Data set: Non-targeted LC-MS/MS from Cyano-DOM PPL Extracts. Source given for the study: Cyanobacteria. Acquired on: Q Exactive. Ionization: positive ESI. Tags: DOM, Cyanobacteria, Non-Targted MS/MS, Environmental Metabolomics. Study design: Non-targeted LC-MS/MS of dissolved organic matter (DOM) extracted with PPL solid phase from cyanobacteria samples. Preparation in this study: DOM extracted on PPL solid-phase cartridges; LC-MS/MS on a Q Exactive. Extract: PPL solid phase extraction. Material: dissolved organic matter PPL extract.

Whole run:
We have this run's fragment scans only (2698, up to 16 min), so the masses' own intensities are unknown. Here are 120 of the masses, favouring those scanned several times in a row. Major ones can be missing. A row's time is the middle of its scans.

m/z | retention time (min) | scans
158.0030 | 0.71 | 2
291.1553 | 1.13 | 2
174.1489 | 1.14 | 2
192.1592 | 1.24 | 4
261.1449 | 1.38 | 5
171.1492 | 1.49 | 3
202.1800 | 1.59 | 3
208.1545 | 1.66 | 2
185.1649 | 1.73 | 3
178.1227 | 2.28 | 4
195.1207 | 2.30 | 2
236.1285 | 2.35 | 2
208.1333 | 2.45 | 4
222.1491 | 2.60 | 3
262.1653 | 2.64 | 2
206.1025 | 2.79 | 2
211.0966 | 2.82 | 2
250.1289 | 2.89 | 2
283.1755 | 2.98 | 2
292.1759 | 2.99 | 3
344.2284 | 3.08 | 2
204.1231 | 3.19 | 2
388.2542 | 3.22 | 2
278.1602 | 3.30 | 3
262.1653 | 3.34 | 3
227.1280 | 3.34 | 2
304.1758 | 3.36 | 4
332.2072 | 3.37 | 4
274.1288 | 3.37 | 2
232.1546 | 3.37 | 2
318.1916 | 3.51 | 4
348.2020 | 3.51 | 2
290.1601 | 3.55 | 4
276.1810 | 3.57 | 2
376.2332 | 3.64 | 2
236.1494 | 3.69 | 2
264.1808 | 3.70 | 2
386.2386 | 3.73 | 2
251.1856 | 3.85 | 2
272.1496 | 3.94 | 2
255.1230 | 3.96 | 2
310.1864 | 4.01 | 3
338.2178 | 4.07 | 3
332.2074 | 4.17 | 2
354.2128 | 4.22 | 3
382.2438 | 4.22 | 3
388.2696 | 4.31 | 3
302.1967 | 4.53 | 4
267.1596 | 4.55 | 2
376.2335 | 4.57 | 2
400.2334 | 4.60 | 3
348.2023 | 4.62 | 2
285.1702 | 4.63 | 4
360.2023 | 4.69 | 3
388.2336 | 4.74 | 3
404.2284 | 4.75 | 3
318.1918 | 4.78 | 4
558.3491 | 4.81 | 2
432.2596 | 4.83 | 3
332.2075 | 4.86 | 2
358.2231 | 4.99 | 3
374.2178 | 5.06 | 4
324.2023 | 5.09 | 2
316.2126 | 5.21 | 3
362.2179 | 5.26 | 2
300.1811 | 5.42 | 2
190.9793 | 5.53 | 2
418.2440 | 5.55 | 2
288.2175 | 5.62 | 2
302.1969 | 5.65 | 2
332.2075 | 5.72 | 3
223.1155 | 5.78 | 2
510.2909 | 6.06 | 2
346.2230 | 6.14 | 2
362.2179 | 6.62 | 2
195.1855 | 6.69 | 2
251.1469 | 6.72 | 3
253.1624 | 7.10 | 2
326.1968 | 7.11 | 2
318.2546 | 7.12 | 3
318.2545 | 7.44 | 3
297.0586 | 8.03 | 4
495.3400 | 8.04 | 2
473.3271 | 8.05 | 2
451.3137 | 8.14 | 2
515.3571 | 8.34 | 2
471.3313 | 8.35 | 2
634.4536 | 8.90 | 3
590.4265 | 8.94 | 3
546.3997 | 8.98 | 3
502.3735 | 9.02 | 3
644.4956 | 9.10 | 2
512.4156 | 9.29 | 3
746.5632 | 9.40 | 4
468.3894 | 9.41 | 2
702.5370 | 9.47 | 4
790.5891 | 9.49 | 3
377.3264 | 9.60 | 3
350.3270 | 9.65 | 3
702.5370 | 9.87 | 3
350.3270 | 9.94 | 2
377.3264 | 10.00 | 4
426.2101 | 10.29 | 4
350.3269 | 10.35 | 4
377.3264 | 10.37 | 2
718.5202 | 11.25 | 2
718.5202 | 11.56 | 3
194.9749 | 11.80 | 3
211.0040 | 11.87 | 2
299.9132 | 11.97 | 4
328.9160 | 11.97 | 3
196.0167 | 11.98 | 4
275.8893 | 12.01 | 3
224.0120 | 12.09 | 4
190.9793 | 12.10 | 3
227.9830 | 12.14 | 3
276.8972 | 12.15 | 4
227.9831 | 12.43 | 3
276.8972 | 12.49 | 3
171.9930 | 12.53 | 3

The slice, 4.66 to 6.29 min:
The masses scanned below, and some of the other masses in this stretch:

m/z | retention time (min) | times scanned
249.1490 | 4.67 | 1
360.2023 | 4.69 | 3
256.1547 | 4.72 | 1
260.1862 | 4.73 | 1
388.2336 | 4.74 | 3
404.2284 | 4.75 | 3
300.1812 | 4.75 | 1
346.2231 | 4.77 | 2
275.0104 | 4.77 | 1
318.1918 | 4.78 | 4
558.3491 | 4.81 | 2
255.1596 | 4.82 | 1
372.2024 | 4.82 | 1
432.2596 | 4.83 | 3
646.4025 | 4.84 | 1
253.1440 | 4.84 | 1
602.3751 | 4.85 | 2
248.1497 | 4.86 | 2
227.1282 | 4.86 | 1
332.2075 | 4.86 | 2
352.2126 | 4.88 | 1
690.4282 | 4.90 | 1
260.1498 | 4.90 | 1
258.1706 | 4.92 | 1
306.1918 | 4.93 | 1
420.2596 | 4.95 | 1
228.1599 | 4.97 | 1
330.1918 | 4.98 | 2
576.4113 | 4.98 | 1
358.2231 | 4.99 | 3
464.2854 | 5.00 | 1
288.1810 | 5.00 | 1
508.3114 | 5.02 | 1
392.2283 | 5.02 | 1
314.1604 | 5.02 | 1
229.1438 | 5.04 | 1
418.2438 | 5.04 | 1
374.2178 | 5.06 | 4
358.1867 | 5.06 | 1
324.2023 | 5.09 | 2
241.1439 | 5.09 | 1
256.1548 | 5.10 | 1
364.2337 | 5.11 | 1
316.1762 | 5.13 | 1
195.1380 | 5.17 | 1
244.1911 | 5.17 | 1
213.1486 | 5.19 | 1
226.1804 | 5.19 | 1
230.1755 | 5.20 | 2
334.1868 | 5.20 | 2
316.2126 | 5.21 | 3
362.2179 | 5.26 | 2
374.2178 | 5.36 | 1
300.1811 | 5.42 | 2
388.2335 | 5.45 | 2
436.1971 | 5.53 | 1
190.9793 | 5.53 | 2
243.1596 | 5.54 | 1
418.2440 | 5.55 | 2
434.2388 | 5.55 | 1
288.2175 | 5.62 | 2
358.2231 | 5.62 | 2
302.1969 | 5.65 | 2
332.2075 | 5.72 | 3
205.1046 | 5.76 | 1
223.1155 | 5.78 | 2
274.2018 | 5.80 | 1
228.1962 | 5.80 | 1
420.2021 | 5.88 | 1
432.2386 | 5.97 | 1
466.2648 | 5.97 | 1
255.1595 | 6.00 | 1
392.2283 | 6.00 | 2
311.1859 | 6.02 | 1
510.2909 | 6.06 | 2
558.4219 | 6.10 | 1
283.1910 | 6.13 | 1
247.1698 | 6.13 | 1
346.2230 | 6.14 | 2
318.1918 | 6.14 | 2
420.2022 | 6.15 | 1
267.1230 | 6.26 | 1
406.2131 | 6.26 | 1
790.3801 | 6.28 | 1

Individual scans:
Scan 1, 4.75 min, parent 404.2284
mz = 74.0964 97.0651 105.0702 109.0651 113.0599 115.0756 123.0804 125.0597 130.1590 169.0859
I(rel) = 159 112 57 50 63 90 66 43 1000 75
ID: Best ion formula, uncertain: C19H34NO8+. Confidence 0.76.
Peak formulas, by exact mass:
  97.0651: C6H9O+
  105.0702: C8H9+
  109.0651: C7H9O+
  113.0599: C6H9O2+
  115.0756: C6H11O2+
  123.0804: C8H11O+
  125.0597: C7H9O2+
  169.0859: C9H13O3+

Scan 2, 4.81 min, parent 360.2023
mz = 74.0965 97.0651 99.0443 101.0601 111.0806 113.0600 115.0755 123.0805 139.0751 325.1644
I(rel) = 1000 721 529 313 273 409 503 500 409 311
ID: The ion is C17H30NO7+. Confidence 0.97.
Peak formulas, by exact mass:
  97.0651: C6H9O+
  99.0443: C5H7O2+
  101.0601: C5H9O2+
  111.0806: C7H11O+
  113.0600: C6H9O2+
  115.0755: C6H11O2+
  123.0805: C8H11O+
  139.0751: C8H11O2+
  325.1644: C17H25O6+ (loss of H2O + NH3)

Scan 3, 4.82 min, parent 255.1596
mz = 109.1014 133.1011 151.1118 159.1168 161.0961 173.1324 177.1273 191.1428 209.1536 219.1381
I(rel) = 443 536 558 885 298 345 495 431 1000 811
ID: Likely formula C14H22O4 ([M+H]+, ion C14H23O4+). Confidence 0.86.
Peak formulas, by exact mass:
  109.1014: C8H13+
  151.1118: C10H15O+
  159.1168: C12H15+
  161.0961: C11H13O+
  173.1324: C13H17+
  177.1273: C12H17O+ (loss of C2H6O3)
  191.1428: C13H19O+ (loss of CH2O2 + H2O)
  209.1536: C13H21O2+ (loss of CH2O2)
  219.1381: C14H19O2+ (loss of 2 H2O)
Structure candidates for C14H22O4 [M+H]+, most likely first:
  CC1CCC2C(C)OC3OC4(C)CCC1C32OO4 0.11
  not listed 0.89

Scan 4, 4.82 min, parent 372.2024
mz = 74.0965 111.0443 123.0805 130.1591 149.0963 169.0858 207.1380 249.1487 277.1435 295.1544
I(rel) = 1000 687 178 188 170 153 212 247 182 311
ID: The ion is C18H30NO7+. Confidence 0.97.
Peak formulas, by exact mass:
  111.0443: C6H7O2+
  123.0805: C8H11O+
  149.0963: C10H13O+
  169.0858: C9H13O3+
  207.1380: C13H19O2+
  249.1487: C15H21O3+
  277.1435: C16H21O4+
  295.1544: C16H23O5+ (loss of C2H7NO2)

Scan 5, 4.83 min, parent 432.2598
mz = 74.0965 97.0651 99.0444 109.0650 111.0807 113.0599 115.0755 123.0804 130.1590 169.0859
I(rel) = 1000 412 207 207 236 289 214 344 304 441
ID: Best ion formula, uncertain: C21H38NO8+. Confidence 0.89.
Peak formulas, by exact mass:
  97.0651: C6H9O+
  99.0444: C5H7O2+
  109.0650: C7H9O+
  111.0807: C7H11O+
  113.0599: C6H9O2+
  115.0755: C6H11O2+
  123.0804: C8H11O+
  169.0859: C9H13O3+

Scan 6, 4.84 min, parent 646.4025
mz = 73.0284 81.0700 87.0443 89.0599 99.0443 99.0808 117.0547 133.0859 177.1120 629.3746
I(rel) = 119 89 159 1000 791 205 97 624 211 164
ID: Likely formula C29H56O14 ([M+NH4]+, ion C29H60NO14+). Confidence 0.97.
Peak formulas, by exact mass:
  73.0284: C3H5O2+
  81.0700: C6H9+
  87.0443: C4H7O2+
  89.0599: C4H9O2+
  99.0443: C5H7O2+
  99.0808: C6H11O+
  117.0547: C5H9O3+
  177.1120: C8H17O4+
  629.3746: C29H57O14+ (loss of NH3)
Structure candidates for C29H56O14 [M+NH4]+, most likely first:
  C#CCOCCOCCOCCOCCOCCOCCOCCOCCOCCOCCOCCOCCOCCO 0.21
  not listed 0.79

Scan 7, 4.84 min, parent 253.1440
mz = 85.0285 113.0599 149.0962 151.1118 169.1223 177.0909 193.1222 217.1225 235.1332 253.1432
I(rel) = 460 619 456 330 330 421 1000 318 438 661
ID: The ion is C14H21O4+. Confidence 1.00.
Peak formulas, by exact mass:
  85.0285: C4H5O2+
  113.0599: C6H9O2+
  149.0962: C10H13O+
  151.1118: C10H15O+
  169.1223: C10H17O2+ (loss of C4H4O2)
  177.0909: C11H13O2+ (loss of C3H8O2)
  193.1222: C12H17O2+ (loss of C2H4O2)
  217.1225: C14H17O2+ (loss of 2 H2O)
  235.1332: C14H19O3+ (loss of H2O)
  253.1432: C14H21O4+ precursor

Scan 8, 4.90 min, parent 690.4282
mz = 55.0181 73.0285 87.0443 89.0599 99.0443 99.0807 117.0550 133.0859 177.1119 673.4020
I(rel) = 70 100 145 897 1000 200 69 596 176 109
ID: Likely formula C31H60O15 ([M+NH4]+, ion C31H64NO15+). Confidence 0.97.
Peak formulas, by exact mass:
  55.0181: C3H3O+
  73.0285: C3H5O2+
  87.0443: C4H7O2+
  89.0599: C4H9O2+
  99.0443: C5H7O2+
  99.0807: C6H11O+
  117.0550: C5H9O3+
  177.1119: C8H17O4+
  673.4020: C31H61O15+ (loss of NH3)
Structure candidates for C31H60O15 [M+NH4]+, most likely first:
  C#CCOCCOCCOCCOCCOCCOCCOCCOCCOCCOCCOCCOCCOCCOCCO 0.19
  C=CC(=O)OCCOCCOCCOCCOCCOCCOCCOCCOCCOCCOCCOCCOCCOCC 0.06
  not listed 0.75

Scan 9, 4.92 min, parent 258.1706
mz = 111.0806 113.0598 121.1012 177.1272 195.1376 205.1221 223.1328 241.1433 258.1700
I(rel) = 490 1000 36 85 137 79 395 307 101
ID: The ion is C13H24NO4+. Confidence 1.00.
Peak formulas, by exact mass:
  111.0806: C7H11O+
  113.0598: C6H9O2+
  177.1272: C12H17O+
  195.1376: C12H19O2+ (loss of CH5NO2)
  205.1221: C13H17O2+ (loss of 2 H2O + NH3)
  223.1328: C13H19O3+ (loss of H2O + NH3)
  241.1433: C13H21O4+ (loss of NH3)
  258.1700: C13H24NO4+ precursor

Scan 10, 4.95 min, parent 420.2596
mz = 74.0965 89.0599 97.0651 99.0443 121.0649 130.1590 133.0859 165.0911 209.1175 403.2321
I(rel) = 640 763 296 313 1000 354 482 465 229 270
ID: The ion is C20H38NO8+. Confidence 0.99.
Peak formulas, by exact mass:
  89.0599: C4H9O2+
  97.0651: C6H9O+
  99.0443: C5H7O2+
  121.0649: C8H9O+
  165.0911: C10H13O2+
  209.1175: C12H17O3+
  403.2321: C20H35O8+ (loss of NH3)

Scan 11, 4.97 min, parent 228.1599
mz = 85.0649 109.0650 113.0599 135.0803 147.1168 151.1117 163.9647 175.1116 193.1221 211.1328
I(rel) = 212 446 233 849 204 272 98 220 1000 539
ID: The ion is C12H22NO3+. Confidence 1.00.
Peak formulas, by exact mass:
  85.0649: C5H9O+
  109.0650: C7H9O+
  113.0599: C6H9O2+
  135.0803: C9H11O+
  147.1168: C11H15+
  151.1117: C10H15O+ (loss of C2H7NO2)
  175.1116: C12H15O+ (loss of 2 H2O + NH3)
  193.1221: C12H17O2+ (loss of H2O + NH3)
  211.1328: C12H19O3+ (loss of NH3)

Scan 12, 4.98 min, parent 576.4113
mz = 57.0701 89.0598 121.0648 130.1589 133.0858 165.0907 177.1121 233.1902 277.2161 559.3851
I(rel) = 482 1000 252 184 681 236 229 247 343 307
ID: The ion is C30H58NO9+. Confidence 1.00.
Peak formulas, by exact mass:
  57.0701: C4H9+
  89.0598: C4H9O2+
  121.0648: C8H9O+
  165.0907: C10H13O2+
  177.1121: C8H17O4+
  233.1902: C16H25O+
  277.2161: C18H29O2+
  559.3851: C30H55O9+ (loss of NH3)

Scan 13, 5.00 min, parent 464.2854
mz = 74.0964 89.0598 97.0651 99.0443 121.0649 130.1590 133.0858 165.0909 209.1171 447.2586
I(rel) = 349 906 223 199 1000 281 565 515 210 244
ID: The ion is C22H42NO9+. Confidence 0.97.
Peak formulas, by exact mass:
  89.0598: C4H9O2+
  97.0651: C6H9O+
  99.0443: C5H7O2+
  121.0649: C8H9O+
  165.0909: C10H13O2+
  209.1171: C12H17O3+
  447.2586: C22H39O9+ (loss of NH3)

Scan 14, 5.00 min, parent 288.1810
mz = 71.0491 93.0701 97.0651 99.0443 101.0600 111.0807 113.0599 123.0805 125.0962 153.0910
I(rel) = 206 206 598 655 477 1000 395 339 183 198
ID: The ion is C14H26NO5+. Confidence 0.96.
Peak formulas, by exact mass:
  71.0491: C4H7O+
  93.0701: C7H9+
  97.0651: C6H9O+
  99.0443: C5H7O2+
  101.0600: C5H9O2+
  111.0807: C7H11O+
  113.0599: C6H9O2+
  123.0805: C8H11O+
  125.0962: C8H13O+
  153.0910: C9H13O2+

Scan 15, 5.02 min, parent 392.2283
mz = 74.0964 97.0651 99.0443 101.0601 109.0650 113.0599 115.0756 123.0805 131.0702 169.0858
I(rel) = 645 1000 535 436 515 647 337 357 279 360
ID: The ion is C18H34NO8+. Confidence 0.98.
Peak formulas, by exact mass:
  97.0651: C6H9O+
  99.0443: C5H7O2+
  101.0601: C5H9O2+
  109.0650: C7H9O+
  113.0599: C6H9O2+
  115.0756: C6H11O2+
  123.0805: C8H11O+
  131.0702: C6H11O3+
  169.0858: C9H13O3+

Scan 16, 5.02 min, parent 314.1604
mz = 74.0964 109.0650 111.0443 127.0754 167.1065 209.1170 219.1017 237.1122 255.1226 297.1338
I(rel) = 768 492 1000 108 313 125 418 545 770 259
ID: The ion is C15H24NO6+. Confidence 1.00.
Peak formulas, by exact mass:
  109.0650: C7H9O+
  111.0443: C6H7O2+
  127.0754: C7H11O2+
  167.1065: C10H15O2+
  209.1170: C12H17O3+
  219.1017: C13H15O3+
  237.1122: C13H17O4+ (loss of C2H7NO2)
  255.1226: C13H19O5+ (loss of C2H5NO)
  297.1338: C15H21O6+ (loss of NH3)

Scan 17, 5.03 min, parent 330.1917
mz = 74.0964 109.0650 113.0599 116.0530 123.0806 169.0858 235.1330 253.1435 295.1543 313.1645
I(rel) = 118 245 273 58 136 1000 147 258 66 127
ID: The ion is C16H28NO6+. Confidence 1.00.
Peak formulas, by exact mass:
  109.0650: C7H9O+
  113.0599: C6H9O2+
  123.0806: C8H11O+
  169.0858: C9H13O3+
  235.1330: C14H19O3+
  253.1435: C14H21O4+ (loss of C2H7NO2)
  295.1543: C16H23O5+ (loss of H2O + NH3)
  313.1645: C16H25O6+ (loss of NH3)

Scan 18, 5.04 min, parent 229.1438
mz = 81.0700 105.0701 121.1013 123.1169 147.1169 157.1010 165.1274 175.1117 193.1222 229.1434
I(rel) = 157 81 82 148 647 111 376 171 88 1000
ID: Tentative: FA 12:2;O2 (C12H20O4, [M+H]+).
Peak formulas, by exact mass:
  81.0700: C6H9+
  105.0701: C8H9+
  121.1013: C9H13+
  123.1169: C9H15+
  147.1169: C11H15+
  157.1010: C12H13+
  165.1274: C11H17O+ (loss of CH2O2 + H2O)
  175.1117: C12H15O+ (loss of 3 H2O)
  193.1222: C12H17O2+ (loss of 2 H2O)
  229.1434: C12H21O4+ precursor

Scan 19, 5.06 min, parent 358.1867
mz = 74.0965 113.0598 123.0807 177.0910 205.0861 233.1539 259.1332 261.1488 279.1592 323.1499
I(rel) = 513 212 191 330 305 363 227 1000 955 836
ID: The ion is C17H28NO7+. Confidence 0.95.
Peak formulas, by exact mass:
  113.0598: C6H9O2+
  123.0807: C8H11O+
  177.0910: C11H13O2+
  233.1539: C15H21O2+
  259.1332: C16H19O3+
  261.1488: C16H21O3+
  279.1592: C16H23O4+ (loss of CH5NO3)
  323.1499: C17H23O6+ (loss of H2O + NH3)

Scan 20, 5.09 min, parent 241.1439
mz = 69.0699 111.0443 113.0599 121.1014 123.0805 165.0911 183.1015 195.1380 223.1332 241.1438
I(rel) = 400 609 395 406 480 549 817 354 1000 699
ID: Likely formula C13H20O4 ([M+H]+, ion C13H21O4+). Confidence 0.89.
Peak formulas, by exact mass:
  69.0699: C5H9+
  111.0443: C6H7O2+
  113.0599: C6H9O2+
  121.1014: C9H13+
  123.0805: C8H11O+
  165.0911: C10H13O2+ (loss of C3H8O2)
  183.1015: C10H15O3+ (loss of C3H6O)
  195.1380: C12H19O2+ (loss of CH2O2)
  223.1332: C13H19O3+ (loss of H2O)
  241.1438: C13H21O4+ precursor

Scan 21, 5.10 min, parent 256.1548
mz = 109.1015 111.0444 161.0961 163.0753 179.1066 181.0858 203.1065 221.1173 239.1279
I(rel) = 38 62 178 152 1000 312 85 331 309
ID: Likely formula C13H18O4 ([M+NH4]+, ion C13H22NO4+). Confidence 0.99.
Peak formulas, by exact mass:
  111.0444: C6H7O2+
  161.0961: C11H13O+
  163.0753: C10H11O2+
  179.1066: C11H15O2+ (loss of C2H7NO2)
  181.0858: C10H13O3+ (loss of C3H9NO)
  203.1065: C13H15O2+ (loss of 2 H2O + NH3)
  221.1173: C13H17O3+ (loss of H2O + NH3)
  239.1279: C13H19O4+ (loss of NH3)

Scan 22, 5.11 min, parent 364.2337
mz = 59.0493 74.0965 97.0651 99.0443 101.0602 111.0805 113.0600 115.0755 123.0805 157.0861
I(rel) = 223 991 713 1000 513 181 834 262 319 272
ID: The ion is C17H34NO7+. Confidence 0.99.
Peak formulas, by exact mass:
  59.0493: C3H7O+
  97.0651: C6H9O+
  99.0443: C5H7O2+
  101.0602: C5H9O2+
  111.0805: C7H11O+
  113.0600: C6H9O2+
  115.0755: C6H11O2+
  123.0805: C8H11O+
  157.0861: C8H13O3+

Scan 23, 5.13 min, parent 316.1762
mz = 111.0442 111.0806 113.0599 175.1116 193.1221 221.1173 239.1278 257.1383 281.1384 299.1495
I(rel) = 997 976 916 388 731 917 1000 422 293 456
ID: The ion is C15H26NO6+. Confidence 1.00.
Peak formulas, by exact mass:
  111.0442: C6H7O2+
  111.0806: C7H11O+
  113.0599: C6H9O2+
  175.1116: C12H15O+
  193.1221: C12H17O2+
  221.1173: C13H17O3+
  239.1278: C13H19O4+ (loss of C2H7NO2)
  257.1383: C13H21O5+ (loss of C2H5NO)
  281.1384: C15H21O5+ (loss of H2O + NH3)
  299.1495: C15H23O6+ (loss of NH3)

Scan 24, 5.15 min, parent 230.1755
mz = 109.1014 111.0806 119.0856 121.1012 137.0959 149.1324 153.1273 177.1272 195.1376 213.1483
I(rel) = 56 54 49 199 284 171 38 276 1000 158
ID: Likely formula C12H20O3 ([M+NH4]+, ion C12H24NO3+). Confidence 0.97.
Peak formulas, by exact mass:
  109.1014: C8H13+
  111.0806: C7H11O+
  119.0856: C9H11+
  121.1012: C9H13+
  137.0959: C9H13O+
  149.1324: C11H17+
  177.1272: C12H17O+ (loss of 2 H2O + NH3)
  195.1376: C12H19O2+ (loss of H2O + NH3)
  213.1483: C12H21O3+ (loss of NH3)

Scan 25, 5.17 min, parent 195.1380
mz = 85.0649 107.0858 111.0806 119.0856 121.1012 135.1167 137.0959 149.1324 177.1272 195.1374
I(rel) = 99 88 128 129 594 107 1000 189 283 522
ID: Appears at about the same time as scan 24, and together they fit one molecule, C12H20O3, as [M+NH4]+ there and [M+H-H2O]+ here. That would make the ion C12H19O2+.
Peak formulas, by exact mass:
  85.0649: C5H9O+
  107.0858: C8H11+ (loss of C4H8O2)
  111.0806: C7H11O+ (loss of C5H8O)
  119.0856: C9H11+ (loss of C3H8O2)
  121.1012: C9H13+ (loss of C3H6O2)
  135.1167: C10H15+ (loss of C2H4O2)
  137.0959: C9H13O+ (loss of C3H6O)
  149.1324: C11H17+ (loss of CH2O2)
  177.1272: C12H17O+ (loss of H2O)
  195.1374: C12H19O2+ precursor

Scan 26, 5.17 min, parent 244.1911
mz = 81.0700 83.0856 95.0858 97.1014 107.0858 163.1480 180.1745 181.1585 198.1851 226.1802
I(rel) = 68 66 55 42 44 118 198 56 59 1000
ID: Likely formula C13H25NO3 ([M+H]+, ion C13H26NO3+). Confidence 0.99. Class: Fatty Acyls.
Peak formulas, by exact mass:
  81.0700: C6H9+
  83.0856: C6H11+
  95.0858: C7H11+
  97.1014: C7H13+
  107.0858: C8H11+
  163.1480: C12H19+
  180.1745: C12H22N+ (loss of CH2O2 + H2O)
  181.1585: C12H21O+ (loss of CH5NO2)
  198.1851: C12H24NO+ (loss of CH2O2)
  226.1802: C13H24NO2+ (loss of H2O)
Structure candidates for C13H25NO3 [M+H]+, most likely first:
  13-amino-13-oxotridecanoic acid, NC(=O)CCCCCCCCCCCC(=O)O (in silico) 0.21
  not listed 0.79

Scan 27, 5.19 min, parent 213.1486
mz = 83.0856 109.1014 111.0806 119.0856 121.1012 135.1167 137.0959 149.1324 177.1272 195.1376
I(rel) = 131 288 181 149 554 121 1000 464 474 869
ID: Elutes with scan 24, and the two masses fit one molecule, C12H20O3, as [M+NH4]+ there and [M+H]+ here. The ion is then C12H21O3+.
Peak formulas, by exact mass:
  83.0856: C6H11+
  109.1014: C8H13+
  111.0806: C7H11O+
  119.0856: C9H11+
  121.1012: C9H13+ (loss of C3H8O3)
  135.1167: C10H15+ (loss of C2H6O3)
  137.0959: C9H13O+ (loss of C3H8O2)
  149.1324: C11H17+ (loss of CH2O2 + H2O)
  177.1272: C12H17O+ (loss of 2 H2O)
  195.1376: C12H19O2+ (loss of H2O)

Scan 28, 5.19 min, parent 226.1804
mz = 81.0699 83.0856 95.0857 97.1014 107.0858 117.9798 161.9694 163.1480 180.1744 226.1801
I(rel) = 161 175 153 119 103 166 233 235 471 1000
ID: Appears at about the same time as scan 26, and together they fit one molecule, C13H25NO3, as [M+H]+ there and [M+H-H2O]+ here. That would make the ion C13H24NO2+.
Peak formulas, by exact mass:
  81.0699: C6H9+
  83.0856: C6H11+
  95.0857: C7H11+
  97.1014: C7H13+
  107.0858: C8H11+
  163.1480: C12H19+ (loss of CH5NO2)
  180.1744: C12H22N+ (loss of CH2O2)
  226.1801: C13H24NO2+ precursor

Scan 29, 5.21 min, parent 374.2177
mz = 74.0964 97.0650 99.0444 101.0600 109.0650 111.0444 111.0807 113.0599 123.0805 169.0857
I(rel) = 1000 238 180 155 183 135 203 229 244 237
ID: The ion is C18H32NO7+. Confidence 0.93.
Peak formulas, by exact mass:
  97.0650: C6H9O+
  99.0444: C5H7O2+
  101.0600: C5H9O2+
  109.0650: C7H9O+
  111.0444: C6H7O2+
  111.0807: C7H11O+
  113.0599: C6H9O2+
  123.0805: C8H11O+
  169.0857: C9H13O3+

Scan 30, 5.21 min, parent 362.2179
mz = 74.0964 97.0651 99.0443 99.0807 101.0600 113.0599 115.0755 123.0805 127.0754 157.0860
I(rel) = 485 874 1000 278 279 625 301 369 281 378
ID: The ion is C17H32NO7+. Confidence 0.98.
Peak formulas, by exact mass:
  97.0651: C6H9O+
  99.0443: C5H7O2+
  99.0807: C6H11O+
  101.0600: C5H9O2+
  113.0599: C6H9O2+
  115.0755: C6H11O2+
  123.0805: C8H11O+
  127.0754: C7H11O2+
  157.0860: C8H13O3+

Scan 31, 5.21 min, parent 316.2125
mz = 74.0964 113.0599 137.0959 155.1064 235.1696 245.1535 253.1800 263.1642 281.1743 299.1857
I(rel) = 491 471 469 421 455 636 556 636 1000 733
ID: The ion is C16H30NO5+. Confidence 1.00.
Peak formulas, by exact mass:
  113.0599: C6H9O2+
  137.0959: C9H13O+
  155.1064: C9H15O2+
  235.1696: C15H23O2+
  245.1535: C16H21O2+
  253.1800: C15H25O3+ (loss of CH5NO2)
  263.1642: C16H23O3+ (loss of 2 H2O + NH3)
  281.1743: C16H25O4+ (loss of H2O + NH3)
  299.1857: C16H27O5+ (loss of NH3)

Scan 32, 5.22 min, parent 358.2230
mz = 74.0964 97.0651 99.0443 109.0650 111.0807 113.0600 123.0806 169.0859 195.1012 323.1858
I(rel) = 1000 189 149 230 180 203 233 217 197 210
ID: The ion is C18H32NO6+. Confidence 0.99.
Peak formulas, by exact mass:
  97.0651: C6H9O+
  99.0443: C5H7O2+
  109.0650: C7H9O+
  111.0807: C7H11O+
  113.0600: C6H9O2+
  123.0806: C8H11O+
  169.0859: C9H13O3+
  195.1012: C11H15O3+
  323.1858: C18H27O5+ (loss of H2O + NH3)

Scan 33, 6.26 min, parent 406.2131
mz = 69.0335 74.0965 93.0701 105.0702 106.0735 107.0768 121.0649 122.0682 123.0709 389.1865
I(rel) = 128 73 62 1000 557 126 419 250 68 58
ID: Best ion formula, uncertain: C24H28N3O3+. Confidence 0.58.
Peak formulas, by exact mass:
  69.0335: C4H5O+
  74.0965: C4H12N+
  93.0701: C7H9+
  105.0702: C8H9+
  121.0649: C8H9O+
  389.1865: C24H25N2O3+ (loss of NH3)

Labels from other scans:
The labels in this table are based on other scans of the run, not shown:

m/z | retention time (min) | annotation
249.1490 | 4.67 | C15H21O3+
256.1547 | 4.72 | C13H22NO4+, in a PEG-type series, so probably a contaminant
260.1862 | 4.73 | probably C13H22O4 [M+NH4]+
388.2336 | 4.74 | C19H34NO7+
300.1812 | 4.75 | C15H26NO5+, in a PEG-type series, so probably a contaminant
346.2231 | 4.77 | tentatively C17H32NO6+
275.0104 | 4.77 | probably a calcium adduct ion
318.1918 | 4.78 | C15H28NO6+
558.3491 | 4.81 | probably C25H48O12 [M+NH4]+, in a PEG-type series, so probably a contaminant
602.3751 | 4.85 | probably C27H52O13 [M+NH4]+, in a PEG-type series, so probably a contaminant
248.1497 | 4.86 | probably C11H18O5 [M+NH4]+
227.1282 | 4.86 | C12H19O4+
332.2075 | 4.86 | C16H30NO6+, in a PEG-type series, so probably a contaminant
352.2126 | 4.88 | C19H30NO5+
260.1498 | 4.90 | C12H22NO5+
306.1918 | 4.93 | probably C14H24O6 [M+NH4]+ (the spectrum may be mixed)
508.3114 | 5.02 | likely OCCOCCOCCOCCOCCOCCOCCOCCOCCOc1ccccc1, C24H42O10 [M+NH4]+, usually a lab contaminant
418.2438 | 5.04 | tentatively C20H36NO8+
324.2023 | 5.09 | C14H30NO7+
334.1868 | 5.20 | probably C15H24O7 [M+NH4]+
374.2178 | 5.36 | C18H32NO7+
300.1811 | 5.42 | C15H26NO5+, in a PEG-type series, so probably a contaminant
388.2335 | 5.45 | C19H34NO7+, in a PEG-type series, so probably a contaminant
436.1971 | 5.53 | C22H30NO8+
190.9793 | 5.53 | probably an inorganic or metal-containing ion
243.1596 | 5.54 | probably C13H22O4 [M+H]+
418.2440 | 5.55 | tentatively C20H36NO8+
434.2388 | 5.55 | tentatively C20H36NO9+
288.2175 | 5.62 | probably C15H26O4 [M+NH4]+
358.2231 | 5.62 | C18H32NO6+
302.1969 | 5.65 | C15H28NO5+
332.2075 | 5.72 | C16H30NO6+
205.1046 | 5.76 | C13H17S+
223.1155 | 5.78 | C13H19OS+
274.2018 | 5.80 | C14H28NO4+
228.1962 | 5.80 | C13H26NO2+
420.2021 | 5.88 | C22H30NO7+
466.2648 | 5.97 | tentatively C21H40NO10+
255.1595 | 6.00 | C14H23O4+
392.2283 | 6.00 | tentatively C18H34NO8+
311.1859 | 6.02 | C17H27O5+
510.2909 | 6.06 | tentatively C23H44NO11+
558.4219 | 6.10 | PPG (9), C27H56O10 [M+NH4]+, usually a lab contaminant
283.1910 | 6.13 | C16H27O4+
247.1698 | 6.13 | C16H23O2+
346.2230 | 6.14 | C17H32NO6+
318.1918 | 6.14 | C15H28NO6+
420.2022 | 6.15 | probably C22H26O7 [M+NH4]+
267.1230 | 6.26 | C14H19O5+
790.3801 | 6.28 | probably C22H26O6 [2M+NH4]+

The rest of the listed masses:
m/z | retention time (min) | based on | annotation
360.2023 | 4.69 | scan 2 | C17H30NO7+
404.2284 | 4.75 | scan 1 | tentatively C19H34NO8+
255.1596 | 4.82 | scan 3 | probably C14H22O4 [M+H]+
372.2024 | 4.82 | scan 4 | C18H30NO7+
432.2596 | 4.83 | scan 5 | tentatively C21H38NO8+
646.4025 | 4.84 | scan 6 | probably C29H56O14 [M+NH4]+, in a PEG-type series, so probably a contaminant
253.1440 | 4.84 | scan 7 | C14H21O4+
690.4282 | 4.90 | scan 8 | probably C31H60O15 [M+NH4]+, in a PEG-type series, so probably a contaminant
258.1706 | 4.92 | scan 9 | C13H24NO4+
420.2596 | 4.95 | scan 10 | C20H38NO8+, in a PEG-type series, so probably a contaminant
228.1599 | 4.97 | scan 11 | C12H22NO3+
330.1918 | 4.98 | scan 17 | C16H28NO6+
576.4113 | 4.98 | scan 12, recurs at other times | C30H58NO9+ (perhaps background, or a peak's tail)
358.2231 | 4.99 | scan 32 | C18H32NO6+
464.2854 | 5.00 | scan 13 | C22H42NO9+, in a PEG-type series, so probably a contaminant
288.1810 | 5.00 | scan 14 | C14H26NO5+, in a PEG-type series, so probably a contaminant
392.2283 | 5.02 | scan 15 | C18H34NO8+
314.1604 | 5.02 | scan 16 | C15H24NO6+
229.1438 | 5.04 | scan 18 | tentatively FA 12:2;O2 or an isomer, C12H20O4 [M+H]+
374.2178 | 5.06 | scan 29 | C18H32NO7+
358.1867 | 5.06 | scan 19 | C17H28NO7+
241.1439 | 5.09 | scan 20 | probably C13H20O4 [M+H]+
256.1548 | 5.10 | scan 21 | probably C13H18O4 [M+NH4]+, in a PEG-type series, so probably a contaminant
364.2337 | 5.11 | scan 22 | C17H34NO7+
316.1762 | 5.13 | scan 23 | C15H26NO6+
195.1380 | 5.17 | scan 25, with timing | probably [M+H-H2O]+ of the molecule that gives 213.1486 (C12H20O3)
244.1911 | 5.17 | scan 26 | probably C13H25NO3 [M+H]+
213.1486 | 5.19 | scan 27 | probably C12H20O3 [M+H]+
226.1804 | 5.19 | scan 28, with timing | probably [M+H-H2O]+ of the molecule that gives 244.1911 (C13H25NO3)
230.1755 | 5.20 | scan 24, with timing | probably [M+NH4]+ of the molecule that gives 213.1486 (C12H20O3)
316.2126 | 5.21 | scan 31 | C16H30NO5+
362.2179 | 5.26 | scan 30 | C17H32NO7+
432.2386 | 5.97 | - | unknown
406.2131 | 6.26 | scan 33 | tentatively C24H28N3O3+

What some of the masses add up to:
- At 5.17 min, 2 masses probably come from one molecule, C13H25NO3: 244.1911 [M+H]+ and 226.1804 [M+H-H2O]+.
- At 5.19 min, 3 masses probably come from one molecule, C12H20O3: 213.1486 [M+H]+, 230.1755 [M+NH4]+ and 195.1380 [M+H-H2O]+.